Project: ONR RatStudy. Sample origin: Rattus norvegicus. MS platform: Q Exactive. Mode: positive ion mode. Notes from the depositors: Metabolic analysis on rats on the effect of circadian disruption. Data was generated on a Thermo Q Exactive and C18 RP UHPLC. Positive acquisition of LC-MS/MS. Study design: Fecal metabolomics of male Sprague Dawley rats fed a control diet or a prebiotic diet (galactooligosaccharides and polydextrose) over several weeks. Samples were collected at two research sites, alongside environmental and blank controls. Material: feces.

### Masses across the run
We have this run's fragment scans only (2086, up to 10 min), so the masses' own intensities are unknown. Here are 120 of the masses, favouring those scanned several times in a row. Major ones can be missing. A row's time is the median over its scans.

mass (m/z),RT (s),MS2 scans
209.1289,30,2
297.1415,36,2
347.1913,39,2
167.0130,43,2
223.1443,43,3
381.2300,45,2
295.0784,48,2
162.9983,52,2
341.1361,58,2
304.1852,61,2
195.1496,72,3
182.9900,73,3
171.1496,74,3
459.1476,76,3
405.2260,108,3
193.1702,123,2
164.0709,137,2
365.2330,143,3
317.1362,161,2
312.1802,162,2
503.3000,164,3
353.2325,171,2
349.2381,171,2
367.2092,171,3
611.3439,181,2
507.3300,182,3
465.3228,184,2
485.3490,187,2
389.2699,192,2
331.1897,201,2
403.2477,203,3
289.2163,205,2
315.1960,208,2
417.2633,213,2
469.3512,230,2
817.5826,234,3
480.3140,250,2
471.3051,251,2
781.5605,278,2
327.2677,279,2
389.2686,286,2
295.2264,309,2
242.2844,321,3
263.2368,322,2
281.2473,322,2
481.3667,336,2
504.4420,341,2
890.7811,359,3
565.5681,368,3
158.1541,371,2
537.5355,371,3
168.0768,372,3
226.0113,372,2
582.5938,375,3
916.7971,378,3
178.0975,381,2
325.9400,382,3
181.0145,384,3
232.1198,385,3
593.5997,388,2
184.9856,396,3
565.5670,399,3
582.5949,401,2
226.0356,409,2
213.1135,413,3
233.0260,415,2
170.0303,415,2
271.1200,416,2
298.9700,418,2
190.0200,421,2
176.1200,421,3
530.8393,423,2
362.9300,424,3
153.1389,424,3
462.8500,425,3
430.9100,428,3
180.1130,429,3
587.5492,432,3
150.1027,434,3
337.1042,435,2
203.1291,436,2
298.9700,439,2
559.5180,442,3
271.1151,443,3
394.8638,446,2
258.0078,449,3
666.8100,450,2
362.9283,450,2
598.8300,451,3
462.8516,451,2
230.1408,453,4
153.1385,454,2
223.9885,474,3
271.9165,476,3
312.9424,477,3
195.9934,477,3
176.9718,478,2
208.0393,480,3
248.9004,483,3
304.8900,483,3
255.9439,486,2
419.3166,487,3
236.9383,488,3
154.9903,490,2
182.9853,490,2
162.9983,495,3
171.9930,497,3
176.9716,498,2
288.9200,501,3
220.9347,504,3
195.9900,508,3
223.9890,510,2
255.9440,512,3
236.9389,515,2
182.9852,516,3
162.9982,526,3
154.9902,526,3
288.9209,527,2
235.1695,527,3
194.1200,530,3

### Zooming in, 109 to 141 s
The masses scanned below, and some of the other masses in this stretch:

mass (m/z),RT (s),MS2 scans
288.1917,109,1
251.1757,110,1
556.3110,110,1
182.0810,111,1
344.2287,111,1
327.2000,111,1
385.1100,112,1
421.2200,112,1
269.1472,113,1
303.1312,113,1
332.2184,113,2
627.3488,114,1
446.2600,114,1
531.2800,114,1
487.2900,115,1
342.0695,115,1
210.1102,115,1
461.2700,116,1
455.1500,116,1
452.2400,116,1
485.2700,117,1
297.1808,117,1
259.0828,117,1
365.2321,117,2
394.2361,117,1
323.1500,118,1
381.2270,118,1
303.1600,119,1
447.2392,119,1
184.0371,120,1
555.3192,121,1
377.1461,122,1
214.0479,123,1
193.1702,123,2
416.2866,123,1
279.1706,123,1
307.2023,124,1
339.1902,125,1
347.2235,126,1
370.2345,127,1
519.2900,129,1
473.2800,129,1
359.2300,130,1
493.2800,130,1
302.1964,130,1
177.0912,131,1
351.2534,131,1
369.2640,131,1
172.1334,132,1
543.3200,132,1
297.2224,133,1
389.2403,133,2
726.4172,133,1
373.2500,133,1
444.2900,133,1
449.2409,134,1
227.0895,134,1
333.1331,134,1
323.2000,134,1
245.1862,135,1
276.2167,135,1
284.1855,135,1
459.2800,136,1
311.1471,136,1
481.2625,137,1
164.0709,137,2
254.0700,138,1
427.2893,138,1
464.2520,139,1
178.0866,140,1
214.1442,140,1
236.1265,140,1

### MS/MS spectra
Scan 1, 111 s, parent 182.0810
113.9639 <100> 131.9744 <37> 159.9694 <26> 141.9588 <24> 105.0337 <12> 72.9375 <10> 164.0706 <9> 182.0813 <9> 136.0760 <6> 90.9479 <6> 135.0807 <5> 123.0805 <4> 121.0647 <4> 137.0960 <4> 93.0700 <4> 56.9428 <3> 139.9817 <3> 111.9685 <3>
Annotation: Ion formula probably C9H12NO3+. Much of the strong signal is not assigned to this ion.

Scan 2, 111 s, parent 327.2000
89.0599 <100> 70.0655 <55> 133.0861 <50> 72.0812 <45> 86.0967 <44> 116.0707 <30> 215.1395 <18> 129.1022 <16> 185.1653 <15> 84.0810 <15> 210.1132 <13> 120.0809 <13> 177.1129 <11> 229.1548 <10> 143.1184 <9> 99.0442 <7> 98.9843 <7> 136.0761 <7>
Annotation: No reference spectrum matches. No formula scored well. Small ions: 143.1184 C7H15N2O+, 120.0809 C8H10N+, 116.0707 C5H10NO2+, 89.0599 C4H9O2+, 86.0967 C5H12N+, 84.0810 C5H10N+, 72.0812 C4H10N+, 70.0655 C4H8N+. Often a marker: 89.0599 (polyethylene glycol unit), 86.0967 (leucine or isoleucine immonium), 70.0655 (proline immonium); isomers are possible.

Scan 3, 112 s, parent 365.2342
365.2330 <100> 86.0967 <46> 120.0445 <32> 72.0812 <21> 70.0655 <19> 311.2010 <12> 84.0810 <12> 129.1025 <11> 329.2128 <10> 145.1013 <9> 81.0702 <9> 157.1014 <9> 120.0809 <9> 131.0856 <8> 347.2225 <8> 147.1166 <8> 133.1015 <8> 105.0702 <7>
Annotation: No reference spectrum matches. Formula candidates: C22H29N4O+ 0.82. Top candidate: [M+H]+ of C22H28N4O. Under C22H29N4O+: peaks explained: 347.2225 C22H27N4+, 157.1014 C12H13+, 147.1166 C11H15+, 145.1013 C11H13+, 133.1015 C10H13+, 131.0856 C10H11+, 129.1025 C6H13N2O+, 120.0809 C8H10N+, 120.0445 C7H6NO+, 105.0702 C8H9+, 86.0967 C5H12N+, 84.0810 C5H10N+, 81.0702 C6H9+, 72.0812 C4H10N+, 70.0655 C4H8N+. Precursor loses H2O to 347.2225.

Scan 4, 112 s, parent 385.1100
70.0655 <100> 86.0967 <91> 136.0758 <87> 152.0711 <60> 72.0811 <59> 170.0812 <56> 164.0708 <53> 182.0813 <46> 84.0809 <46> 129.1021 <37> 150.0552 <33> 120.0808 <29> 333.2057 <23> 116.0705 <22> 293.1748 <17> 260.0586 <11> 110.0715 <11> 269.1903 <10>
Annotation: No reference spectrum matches. Formula candidates: C12H21N2O12+ 0.09. Small ions: 152.0711 C8H10NO2+, 120.0808 C8H10N+, 116.0705 C5H10NO2+, 86.0967 C5H12N+, 84.0809 C5H10N+, 72.0811 C4H10N+, 70.0655 C4H8N+. Often a marker: 120.0808 (phenylalanine immonium), 86.0967 (leucine or isoleucine immonium), 84.0809 (lysine or pipecolate immonium); isomers are possible.

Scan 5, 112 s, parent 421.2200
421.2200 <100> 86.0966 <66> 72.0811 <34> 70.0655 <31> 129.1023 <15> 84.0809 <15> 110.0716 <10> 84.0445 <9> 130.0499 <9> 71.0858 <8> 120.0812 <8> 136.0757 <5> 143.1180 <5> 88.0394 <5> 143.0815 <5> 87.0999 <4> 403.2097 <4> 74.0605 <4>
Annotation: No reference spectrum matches. Formula candidates: C19H29N6O5+ 0.27. Small ions: 143.0815 C6H11N2O2+, 130.0499 C5H8NO3+, 120.0812 C8H10N+, 88.0394 C3H6NO2+, 86.0966 C5H12N+, 84.0809 C5H10N+, 84.0445 C4H6NO+, 74.0605 C3H8NO+, 72.0811 C4H10N+, 71.0858 C5H11+, 70.0655 C4H8N+. Often a marker: 86.0966 (leucine or isoleucine immonium), 84.0809 (lysine or pipecolate immonium), 70.0655 (proline immonium); isomers are possible.

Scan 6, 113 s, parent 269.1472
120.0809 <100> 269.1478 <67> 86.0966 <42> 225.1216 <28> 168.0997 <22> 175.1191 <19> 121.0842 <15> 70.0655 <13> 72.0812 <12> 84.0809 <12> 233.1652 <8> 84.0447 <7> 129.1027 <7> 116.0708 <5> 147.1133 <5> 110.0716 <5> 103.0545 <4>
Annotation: C11H22N2NaO4+; most likely C11H22N2O4 as [M+Na]+. No structure assigned. Estimated probability 0.83. Likely class: Carboxylic acids and derivatives. Another ion of the same compound would help confirm this.
Peak formulas, by exact mass:
- 70.0655 C4H8N+
- 72.0812 C4H10N+
- 84.0447 C4H6NO+
- 84.0809 C5H10N+
- 86.0966 C5H12N+
- 103.0545 C8H7+
- 116.0708 C5H10NO2+
- 120.0809 C8H10N+
- 129.1027 C6H13N2O+
- 147.1133 C6H15N2O2+
- 168.0997 C7H15NNaO2+
- 225.1216 C9H18N2NaO3+ loss of C2H4O
- 269.1478 C11H22N2NaO4+ (precursor)

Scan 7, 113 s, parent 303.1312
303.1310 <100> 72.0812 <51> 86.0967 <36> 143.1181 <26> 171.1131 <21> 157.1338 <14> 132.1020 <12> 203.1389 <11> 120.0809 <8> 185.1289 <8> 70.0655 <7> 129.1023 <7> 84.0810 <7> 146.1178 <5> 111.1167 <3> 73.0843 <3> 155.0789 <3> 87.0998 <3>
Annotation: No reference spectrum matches. No formula scored well. Small ions: 120.0809 C8H10N+, 111.1167 C8H15+, 86.0967 C5H12N+, 84.0810 C5H10N+, 72.0812 C4H10N+, 70.0655 C4H8N+. Often a marker: 86.0967 (leucine or isoleucine immonium); isomers are possible.

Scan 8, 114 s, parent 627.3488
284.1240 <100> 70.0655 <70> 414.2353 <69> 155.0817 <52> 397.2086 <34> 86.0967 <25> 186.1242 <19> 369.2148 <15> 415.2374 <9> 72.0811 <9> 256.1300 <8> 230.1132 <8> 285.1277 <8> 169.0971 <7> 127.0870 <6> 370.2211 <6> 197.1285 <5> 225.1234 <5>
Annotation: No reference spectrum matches. No formula scored well. Small ions: 127.0870 C6H11N2O+, 86.0967 C5H12N+, 72.0811 C4H10N+, 70.0655 C4H8N+. Often a marker: 86.0967 (leucine or isoleucine immonium), 70.0655 (proline immonium); isomers are possible.

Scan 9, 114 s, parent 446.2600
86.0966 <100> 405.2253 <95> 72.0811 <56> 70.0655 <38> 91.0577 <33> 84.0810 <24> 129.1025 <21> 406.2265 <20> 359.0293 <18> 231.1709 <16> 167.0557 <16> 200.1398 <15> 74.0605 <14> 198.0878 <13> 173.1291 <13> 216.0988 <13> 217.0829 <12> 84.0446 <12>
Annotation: Ion formula probably C19H36N5O7+. A better scan would help confirm this. Estimated probability 0.80.
Peak formulas, by exact mass:
- 70.0655 C4H8N+
- 72.0811 C4H10N+
- 74.0605 C3H8NO+
- 84.0446 C4H6NO+
- 84.0810 C5H10N+
- 86.0966 C5H12N+
- 129.1025 C6H13N2O+
- 173.1291 C8H17N2O2+
- 198.0878 C8H12N3O3+
- 200.1398 C9H18N3O2+
- 216.0988 C8H14N3O4+
- 217.0829 C8H13N2O5+
- 231.1709 C11H23N2O3+

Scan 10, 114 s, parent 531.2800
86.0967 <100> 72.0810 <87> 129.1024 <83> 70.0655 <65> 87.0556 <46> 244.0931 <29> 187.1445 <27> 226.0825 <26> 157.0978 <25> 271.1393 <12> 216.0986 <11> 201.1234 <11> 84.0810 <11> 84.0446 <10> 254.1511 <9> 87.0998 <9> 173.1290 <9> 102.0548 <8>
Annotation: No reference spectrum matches. No formula scored well. Small ions: 102.0548 C4H8NO2+, 87.0556 C3H7N2O+, 86.0967 C5H12N+, 84.0810 C5H10N+, 84.0446 C4H6NO+, 72.0810 C4H10N+, 70.0655 C4H8N+. Often a marker: 86.0967 (leucine or isoleucine immonium), 70.0655 (proline immonium); isomers are possible.

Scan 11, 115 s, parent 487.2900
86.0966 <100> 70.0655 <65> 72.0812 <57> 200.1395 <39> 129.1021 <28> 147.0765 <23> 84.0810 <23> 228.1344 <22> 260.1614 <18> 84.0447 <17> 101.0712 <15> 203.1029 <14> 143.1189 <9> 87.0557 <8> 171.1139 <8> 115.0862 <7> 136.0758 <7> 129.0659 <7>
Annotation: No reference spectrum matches. No formula scored well. Small ions: 147.0765 C5H11N2O3+, 143.1189 C7H15N2O+, 129.0659 C5H9N2O2+, 115.0862 C5H11N2O+, 101.0712 C4H9N2O+, 87.0557 C3H7N2O+, 86.0966 C5H12N+, 84.0810 C5H10N+, 84.0447 C4H6NO+, 72.0812 C4H10N+, 70.0655 C4H8N+. Often a marker: 86.0966 (leucine or isoleucine immonium), 84.0810 (lysine or pipecolate immonium), 84.0447 (glutamate or glutamine fragment); isomers are possible.

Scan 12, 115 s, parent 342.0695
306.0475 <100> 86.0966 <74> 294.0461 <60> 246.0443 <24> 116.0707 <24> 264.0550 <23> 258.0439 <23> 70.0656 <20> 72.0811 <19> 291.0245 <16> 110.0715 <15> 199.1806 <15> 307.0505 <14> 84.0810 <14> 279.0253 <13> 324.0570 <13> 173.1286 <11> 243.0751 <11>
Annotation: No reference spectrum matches. No formula scored well. Precursor loses 2 H2O to 306.0475. Small ions: 116.0707 C5H10NO2+, 86.0966 C5H12N+, 84.0810 C5H10N+, 72.0811 C4H10N+, 70.0656 C4H8N+. Often a marker: 86.0966 (leucine or isoleucine immonium), 70.0656 (proline immonium); isomers are possible.

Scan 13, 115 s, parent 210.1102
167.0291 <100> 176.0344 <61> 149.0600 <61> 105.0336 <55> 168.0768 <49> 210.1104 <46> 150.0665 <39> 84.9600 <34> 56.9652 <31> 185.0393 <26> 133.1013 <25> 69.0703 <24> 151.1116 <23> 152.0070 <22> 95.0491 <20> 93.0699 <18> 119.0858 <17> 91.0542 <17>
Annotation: Ion formula C9H17NNaO3+; adduct and structure open. Another ion of the same compound would help confirm this. Much of the strong signal is not assigned to this ion.

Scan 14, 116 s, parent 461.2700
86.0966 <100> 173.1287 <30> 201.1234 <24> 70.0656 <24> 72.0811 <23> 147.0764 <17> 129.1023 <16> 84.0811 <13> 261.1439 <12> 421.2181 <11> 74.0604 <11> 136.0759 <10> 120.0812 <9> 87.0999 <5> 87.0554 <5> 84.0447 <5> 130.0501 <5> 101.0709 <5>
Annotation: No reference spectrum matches. No formula scored well. Small ions: 147.0764 C5H11N2O3+, 120.0812 C8H10N+, 87.0554 C3H7N2O+, 86.0966 C5H12N+, 84.0811 C5H10N+, 74.0604 C3H8NO+, 72.0811 C4H10N+, 70.0656 C4H8N+. Often a marker: 86.0966 (leucine or isoleucine immonium), 70.0656 (proline immonium); isomers are possible.

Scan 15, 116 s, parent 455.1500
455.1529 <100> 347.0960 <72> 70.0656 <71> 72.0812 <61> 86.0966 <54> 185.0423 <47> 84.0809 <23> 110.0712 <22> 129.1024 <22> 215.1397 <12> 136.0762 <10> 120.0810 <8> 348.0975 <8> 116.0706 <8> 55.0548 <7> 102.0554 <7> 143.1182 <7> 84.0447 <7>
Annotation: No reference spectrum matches. No formula scored well. Small ions: 143.1182 C7H15N2O+, 136.0762 C8H10NO+, 120.0810 C8H10N+, 116.0706 C5H10NO2+, 102.0554 C4H8NO2+, 86.0966 C5H12N+, 84.0809 C5H10N+, 84.0447 C4H6NO+, 72.0812 C4H10N+, 70.0656 C4H8N+, 55.0548 C4H7+. Often a marker: 86.0966 (leucine or isoleucine immonium), 84.0809 (lysine or pipecolate immonium), 70.0656 (proline immonium); isomers are possible.

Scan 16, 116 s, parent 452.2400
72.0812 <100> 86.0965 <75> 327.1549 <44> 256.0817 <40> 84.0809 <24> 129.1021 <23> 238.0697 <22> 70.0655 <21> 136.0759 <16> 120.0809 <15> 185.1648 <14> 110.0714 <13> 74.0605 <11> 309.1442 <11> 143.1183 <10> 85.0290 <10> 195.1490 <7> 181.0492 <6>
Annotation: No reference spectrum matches. Formula candidates: C22H34N3O7+ 0.14. Small ions: 143.1183 C7H15N2O+, 120.0809 C8H10N+, 86.0965 C5H12N+, 85.0290 C4H5O2+, 84.0809 C5H10N+, 74.0605 C3H8NO+, 72.0812 C4H10N+, 70.0655 C4H8N+. Often a marker: 86.0965 (leucine or isoleucine immonium), 84.0809 (lysine or pipecolate immonium), 70.0655 (proline immonium); isomers are possible.

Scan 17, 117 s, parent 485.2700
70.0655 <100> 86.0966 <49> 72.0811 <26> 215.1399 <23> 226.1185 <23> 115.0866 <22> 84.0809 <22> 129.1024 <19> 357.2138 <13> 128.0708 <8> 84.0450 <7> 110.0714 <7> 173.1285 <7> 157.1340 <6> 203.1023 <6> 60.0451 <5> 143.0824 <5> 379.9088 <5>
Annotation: C21H37N6O7+; most likely C21H36N6O7 as [M+H]+. No structure assigned. Estimated probability 0.87. Likely class: Polypeptides. A better scan would help confirm this.
Peak formulas, by exact mass:
- 60.0451 C2H6NO+
- 70.0655 C4H8N+
- 72.0811 C4H10N+
- 84.0450 C4H6NO+
- 84.0809 C5H10N+
- 86.0966 C5H12N+
- 110.0714 C5H8N3+
- 115.0866 C5H11N2O+
- 128.0708 C6H10NO2+
- 129.1024 C6H13N2O+
- 143.0824 C6H11N2O2+
- 157.1340 C8H17N2O+
- 173.1285 C8H17N2O2+
- 203.1023 C8H15N2O4+
- 215.1399 C10H19N2O3+
- 226.1185 C10H16N3O3+
- 357.2138 C16H29N4O5+

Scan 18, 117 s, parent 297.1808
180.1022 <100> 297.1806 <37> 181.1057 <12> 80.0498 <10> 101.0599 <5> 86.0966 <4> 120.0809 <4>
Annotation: Ion formula probably C15H25N2O4+. A better scan would help confirm this. Estimated probability 0.58.
Peak formulas, by exact mass:
- 80.0498 C5H6N+
- 101.0599 C5H9O2+
- 180.1022 C10H14NO2+
- 297.1806 C15H25N2O4+ (precursor)

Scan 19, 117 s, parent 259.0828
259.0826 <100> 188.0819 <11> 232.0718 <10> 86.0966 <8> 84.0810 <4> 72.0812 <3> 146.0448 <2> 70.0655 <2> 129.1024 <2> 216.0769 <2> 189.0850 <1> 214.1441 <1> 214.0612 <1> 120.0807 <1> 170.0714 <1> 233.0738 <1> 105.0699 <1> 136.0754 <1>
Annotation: C12H11N4O3+; most likely C12H10N4O3 as [M+H]+. No structure assigned. Estimated probability 0.82. Likely class: Pteridines and derivatives.
Peak formulas, by exact mass:
- 105.0699 C8H9+
- 170.0714 C10H8N3+ loss of C2H3NO3
- 188.0819 C10H10N3O+ loss of C2HNO2
- 214.0612 C11H8N3O2+ loss of CH3NO
- 216.0769 C11H10N3O2+ loss of HNCO
- 232.0718 C11H10N3O3+ loss of HCN
- 259.0826 C12H11N4O3+ (precursor)
Possible structures for C12H10N4O3 [M+H]+ (probability):
- 11-hydroxylumichrome, Cc1cc2nc3[nH]c(=O)[nH]c(=O)c3nc2cc1CO 17%
- 8-methoxy-7-methyl-1H-benzo[g]pteridine-2,4-dione, COc1cc2nc3[nH]c(=O)[nH]c(=O)c3nc2cc1C 4%
- 8-(hydroxymethyl)-7-methyl-1H-benzo[g]pteridine-2,4-dione, Cc1cc2nc3c(=O)[nH]c(=O)nc-3[nH]c2cc1CO (in silico) 3%
- not listed 76%

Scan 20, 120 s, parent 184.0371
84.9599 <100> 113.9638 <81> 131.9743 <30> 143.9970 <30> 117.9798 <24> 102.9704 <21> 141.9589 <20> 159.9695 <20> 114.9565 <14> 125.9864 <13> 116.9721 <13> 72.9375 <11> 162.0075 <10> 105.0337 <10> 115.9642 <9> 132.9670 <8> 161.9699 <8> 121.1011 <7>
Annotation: Likely inorganic or metal-containing ion. Estimated probability 0.80.

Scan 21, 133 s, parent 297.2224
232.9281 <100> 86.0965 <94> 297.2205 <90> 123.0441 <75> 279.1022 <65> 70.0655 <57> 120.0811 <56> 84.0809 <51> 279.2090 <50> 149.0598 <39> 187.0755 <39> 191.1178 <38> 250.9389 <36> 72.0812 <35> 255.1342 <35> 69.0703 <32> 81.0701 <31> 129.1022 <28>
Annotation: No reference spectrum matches. No formula scored well. Small ions: 86.0965 C5H12N+, 84.0809 C5H10N+, 81.0701 C6H9+, 72.0812 C4H10N+, 70.0655 C4H8N+, 69.0703 C5H9+. Often a marker: 86.0965 (leucine or isoleucine immonium), 84.0809 (lysine or pipecolate immonium), 70.0655 (proline immonium); isomers are possible.

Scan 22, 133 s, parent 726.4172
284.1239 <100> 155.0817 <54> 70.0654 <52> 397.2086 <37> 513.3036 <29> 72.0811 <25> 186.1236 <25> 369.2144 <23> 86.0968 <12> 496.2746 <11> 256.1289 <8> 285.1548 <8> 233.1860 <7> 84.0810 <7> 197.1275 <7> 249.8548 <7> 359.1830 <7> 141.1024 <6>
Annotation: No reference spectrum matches. No formula scored well. Small ions: 86.0968 C5H12N+, 84.0810 C5H10N+, 72.0811 C4H10N+, 70.0654 C4H8N+. Often a marker: 70.0654 (proline immonium); isomers are possible.

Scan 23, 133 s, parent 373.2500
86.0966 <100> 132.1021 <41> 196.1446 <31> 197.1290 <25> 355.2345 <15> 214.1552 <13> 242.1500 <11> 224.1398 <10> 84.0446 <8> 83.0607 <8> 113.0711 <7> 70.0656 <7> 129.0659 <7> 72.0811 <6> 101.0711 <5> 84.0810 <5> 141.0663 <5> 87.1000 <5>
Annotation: Ion formula probably C22H33N2O3+. Estimated probability 0.63.
Peak formulas, by exact mass:
- 70.0656 C4H8N+
- 72.0811 C4H10N+
- 83.0607 C4H7N2+
- 84.0446 C4H6NO+
- 84.0810 C5H10N+
- 86.0966 C5H12N+
- 101.0711 C4H9N2O+
- 113.0711 C5H9N2O+
- 129.0659 C5H9N2O2+
- 132.1021 C6H14NO2+
- 141.0663 C6H9N2O2+
- 197.1290 C10H17N2O2+

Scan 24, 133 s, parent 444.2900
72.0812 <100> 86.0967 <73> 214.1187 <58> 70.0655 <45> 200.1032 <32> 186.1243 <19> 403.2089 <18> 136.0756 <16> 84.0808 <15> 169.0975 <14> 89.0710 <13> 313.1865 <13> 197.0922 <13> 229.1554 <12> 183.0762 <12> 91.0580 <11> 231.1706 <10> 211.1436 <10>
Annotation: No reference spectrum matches. No formula scored well. Small ions: 89.0710 C3H9N2O+, 86.0967 C5H12N+, 84.0808 C5H10N+, 72.0812 C4H10N+, 70.0655 C4H8N+. Often a marker: 86.0967 (leucine or isoleucine immonium), 84.0808 (lysine or pipecolate immonium), 70.0655 (proline immonium); isomers are possible.

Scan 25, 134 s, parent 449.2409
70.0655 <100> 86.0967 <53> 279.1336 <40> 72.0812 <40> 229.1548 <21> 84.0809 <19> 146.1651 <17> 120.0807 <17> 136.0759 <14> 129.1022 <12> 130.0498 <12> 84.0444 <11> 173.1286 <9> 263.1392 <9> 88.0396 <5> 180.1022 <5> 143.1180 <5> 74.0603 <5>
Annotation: Ion formula probably C22H33N4O6+. Estimated probability 0.56.
Peak formulas, by exact mass:
- 70.0655 C4H8N+
- 72.0812 C4H10N+
- 74.0603 C3H8NO+
- 84.0444 C4H6NO+
- 84.0809 C5H10N+
- 86.0967 C5H12N+
- 88.0396 C3H6NO2+
- 120.0807 C8H10N+
- 129.1022 C6H13N2O+
- 130.0498 C5H8NO3+
- 136.0759 C8H10NO+
- 143.1180 C7H15N2O+
- 146.1651 C7H20N3+
- 173.1286 C8H17N2O2+
- 180.1022 C10H14NO2+
- 229.1548 C11H21N2O3+
- 263.1392 C14H19N2O3+
- 279.1336 C14H19N2O4+

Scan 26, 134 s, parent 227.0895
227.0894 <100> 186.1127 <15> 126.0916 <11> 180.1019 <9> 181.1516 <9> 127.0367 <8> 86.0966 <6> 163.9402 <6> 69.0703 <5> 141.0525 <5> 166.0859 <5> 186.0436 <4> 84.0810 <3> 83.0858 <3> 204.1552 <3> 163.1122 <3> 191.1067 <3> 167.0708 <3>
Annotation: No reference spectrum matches. No formula scored well. Small ions: 84.0810 C5H10N+, 83.0858 C6H11+, 69.0703 C5H9+. Often a marker: 84.0810 (lysine or pipecolate immonium); isomers are possible.

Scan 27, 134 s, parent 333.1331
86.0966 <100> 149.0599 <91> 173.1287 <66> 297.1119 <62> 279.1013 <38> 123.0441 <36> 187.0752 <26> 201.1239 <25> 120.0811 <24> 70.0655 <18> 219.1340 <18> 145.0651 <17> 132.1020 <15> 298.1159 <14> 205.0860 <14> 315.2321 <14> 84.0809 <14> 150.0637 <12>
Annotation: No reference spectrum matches. No formula scored well. Precursor loses 2 H2O to 297.1119, 3 H2O to 279.1013, C6H10O4 to 187.0752. Small ions: 120.0811 C8H10N+, 86.0966 C5H12N+, 84.0809 C5H10N+, 70.0655 C4H8N+. Often a marker: 120.0811 (phenylalanine immonium), 86.0966 (leucine or isoleucine immonium), 70.0655 (proline immonium); isomers are possible.

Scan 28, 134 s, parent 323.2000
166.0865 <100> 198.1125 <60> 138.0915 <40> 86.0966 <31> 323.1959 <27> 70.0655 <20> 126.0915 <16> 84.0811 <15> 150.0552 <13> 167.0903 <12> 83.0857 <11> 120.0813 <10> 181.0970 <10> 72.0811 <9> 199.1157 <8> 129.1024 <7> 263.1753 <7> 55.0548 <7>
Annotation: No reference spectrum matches. No formula scored well. Small ions: 120.0813 C8H10N+, 86.0966 C5H12N+, 84.0811 C5H10N+, 83.0857 C6H11+, 72.0811 C4H10N+, 70.0655 C4H8N+, 55.0548 C4H7+. Often a marker: 86.0966 (leucine or isoleucine immonium), 70.0655 (proline immonium); isomers are possible.

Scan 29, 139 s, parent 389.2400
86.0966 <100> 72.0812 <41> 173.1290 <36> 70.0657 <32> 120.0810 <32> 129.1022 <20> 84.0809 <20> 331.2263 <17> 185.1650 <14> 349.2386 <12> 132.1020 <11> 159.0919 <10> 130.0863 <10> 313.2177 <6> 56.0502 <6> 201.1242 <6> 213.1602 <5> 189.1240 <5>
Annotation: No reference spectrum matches. Formula candidates: C17H33N4O6+ 0.11. Small ions: 159.0919 C10H11N2+, 120.0810 C8H10N+, 86.0966 C5H12N+, 84.0809 C5H10N+, 72.0812 C4H10N+, 70.0657 C4H8N+, 56.0502 C3H6N+. Often a marker: 120.0810 (phenylalanine immonium), 86.0966 (leucine or isoleucine immonium), 84.0809 (lysine or pipecolate immonium); isomers are possible.

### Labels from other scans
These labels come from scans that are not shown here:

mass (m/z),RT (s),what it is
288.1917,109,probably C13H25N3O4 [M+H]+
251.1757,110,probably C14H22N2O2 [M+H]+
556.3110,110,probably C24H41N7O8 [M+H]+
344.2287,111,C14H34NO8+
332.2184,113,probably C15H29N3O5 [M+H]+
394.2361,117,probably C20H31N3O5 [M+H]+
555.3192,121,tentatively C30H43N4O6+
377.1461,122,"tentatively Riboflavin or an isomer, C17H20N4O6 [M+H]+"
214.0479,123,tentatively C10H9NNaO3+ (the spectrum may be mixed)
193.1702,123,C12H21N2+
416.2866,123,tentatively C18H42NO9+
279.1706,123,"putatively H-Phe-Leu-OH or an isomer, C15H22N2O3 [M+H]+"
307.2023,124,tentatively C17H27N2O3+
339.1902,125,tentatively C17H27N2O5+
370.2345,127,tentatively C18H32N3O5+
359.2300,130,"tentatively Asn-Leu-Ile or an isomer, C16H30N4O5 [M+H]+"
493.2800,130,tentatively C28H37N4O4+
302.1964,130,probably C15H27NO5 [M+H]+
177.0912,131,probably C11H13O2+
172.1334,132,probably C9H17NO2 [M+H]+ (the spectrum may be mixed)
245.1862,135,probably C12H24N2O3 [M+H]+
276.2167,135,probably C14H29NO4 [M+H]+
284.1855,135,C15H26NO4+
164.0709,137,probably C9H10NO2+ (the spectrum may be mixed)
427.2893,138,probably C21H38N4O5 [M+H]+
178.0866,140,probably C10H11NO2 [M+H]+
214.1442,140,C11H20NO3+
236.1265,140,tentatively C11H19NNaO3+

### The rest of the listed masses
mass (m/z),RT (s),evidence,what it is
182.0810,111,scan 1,tentatively C9H12NO3+ (the spectrum may be mixed)
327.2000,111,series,"probably an ethoxylated polymer, in a series with steps of C2H4O"
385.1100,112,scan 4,unknown
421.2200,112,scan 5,unknown
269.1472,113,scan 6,probably C11H22N2O4 [M+Na]+
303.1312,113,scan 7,unknown
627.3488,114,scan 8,unknown
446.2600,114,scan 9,tentatively C19H36N5O7+
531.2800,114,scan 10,unknown
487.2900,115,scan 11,unknown
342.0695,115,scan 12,unknown
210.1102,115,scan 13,probably C9H17NNaO3+ (the spectrum may be mixed)
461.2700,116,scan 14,unknown
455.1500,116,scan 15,unknown
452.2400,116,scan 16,unknown
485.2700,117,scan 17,probably C21H36N6O7 [M+H]+
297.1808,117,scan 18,tentatively C15H25N2O4+
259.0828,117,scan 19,probably C12H10N4O3 [M+H]+
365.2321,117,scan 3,unknown
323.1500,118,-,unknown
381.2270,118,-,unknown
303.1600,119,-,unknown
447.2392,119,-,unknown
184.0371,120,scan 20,probably an inorganic or metal-containing ion
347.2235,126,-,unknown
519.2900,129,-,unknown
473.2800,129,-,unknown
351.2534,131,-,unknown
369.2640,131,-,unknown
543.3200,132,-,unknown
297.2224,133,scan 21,unknown
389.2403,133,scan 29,unknown
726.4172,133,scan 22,unknown
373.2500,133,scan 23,tentatively C22H33N2O3+
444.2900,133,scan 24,unknown
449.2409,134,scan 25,tentatively C22H33N4O6+
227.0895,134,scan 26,unknown
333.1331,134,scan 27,unknown
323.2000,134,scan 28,unknown
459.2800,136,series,"probably an ethoxylated polymer, in a series with steps of C2H4O"
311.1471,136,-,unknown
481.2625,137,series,"probably an ethoxylated polymer, in a series with steps of C2H4O"
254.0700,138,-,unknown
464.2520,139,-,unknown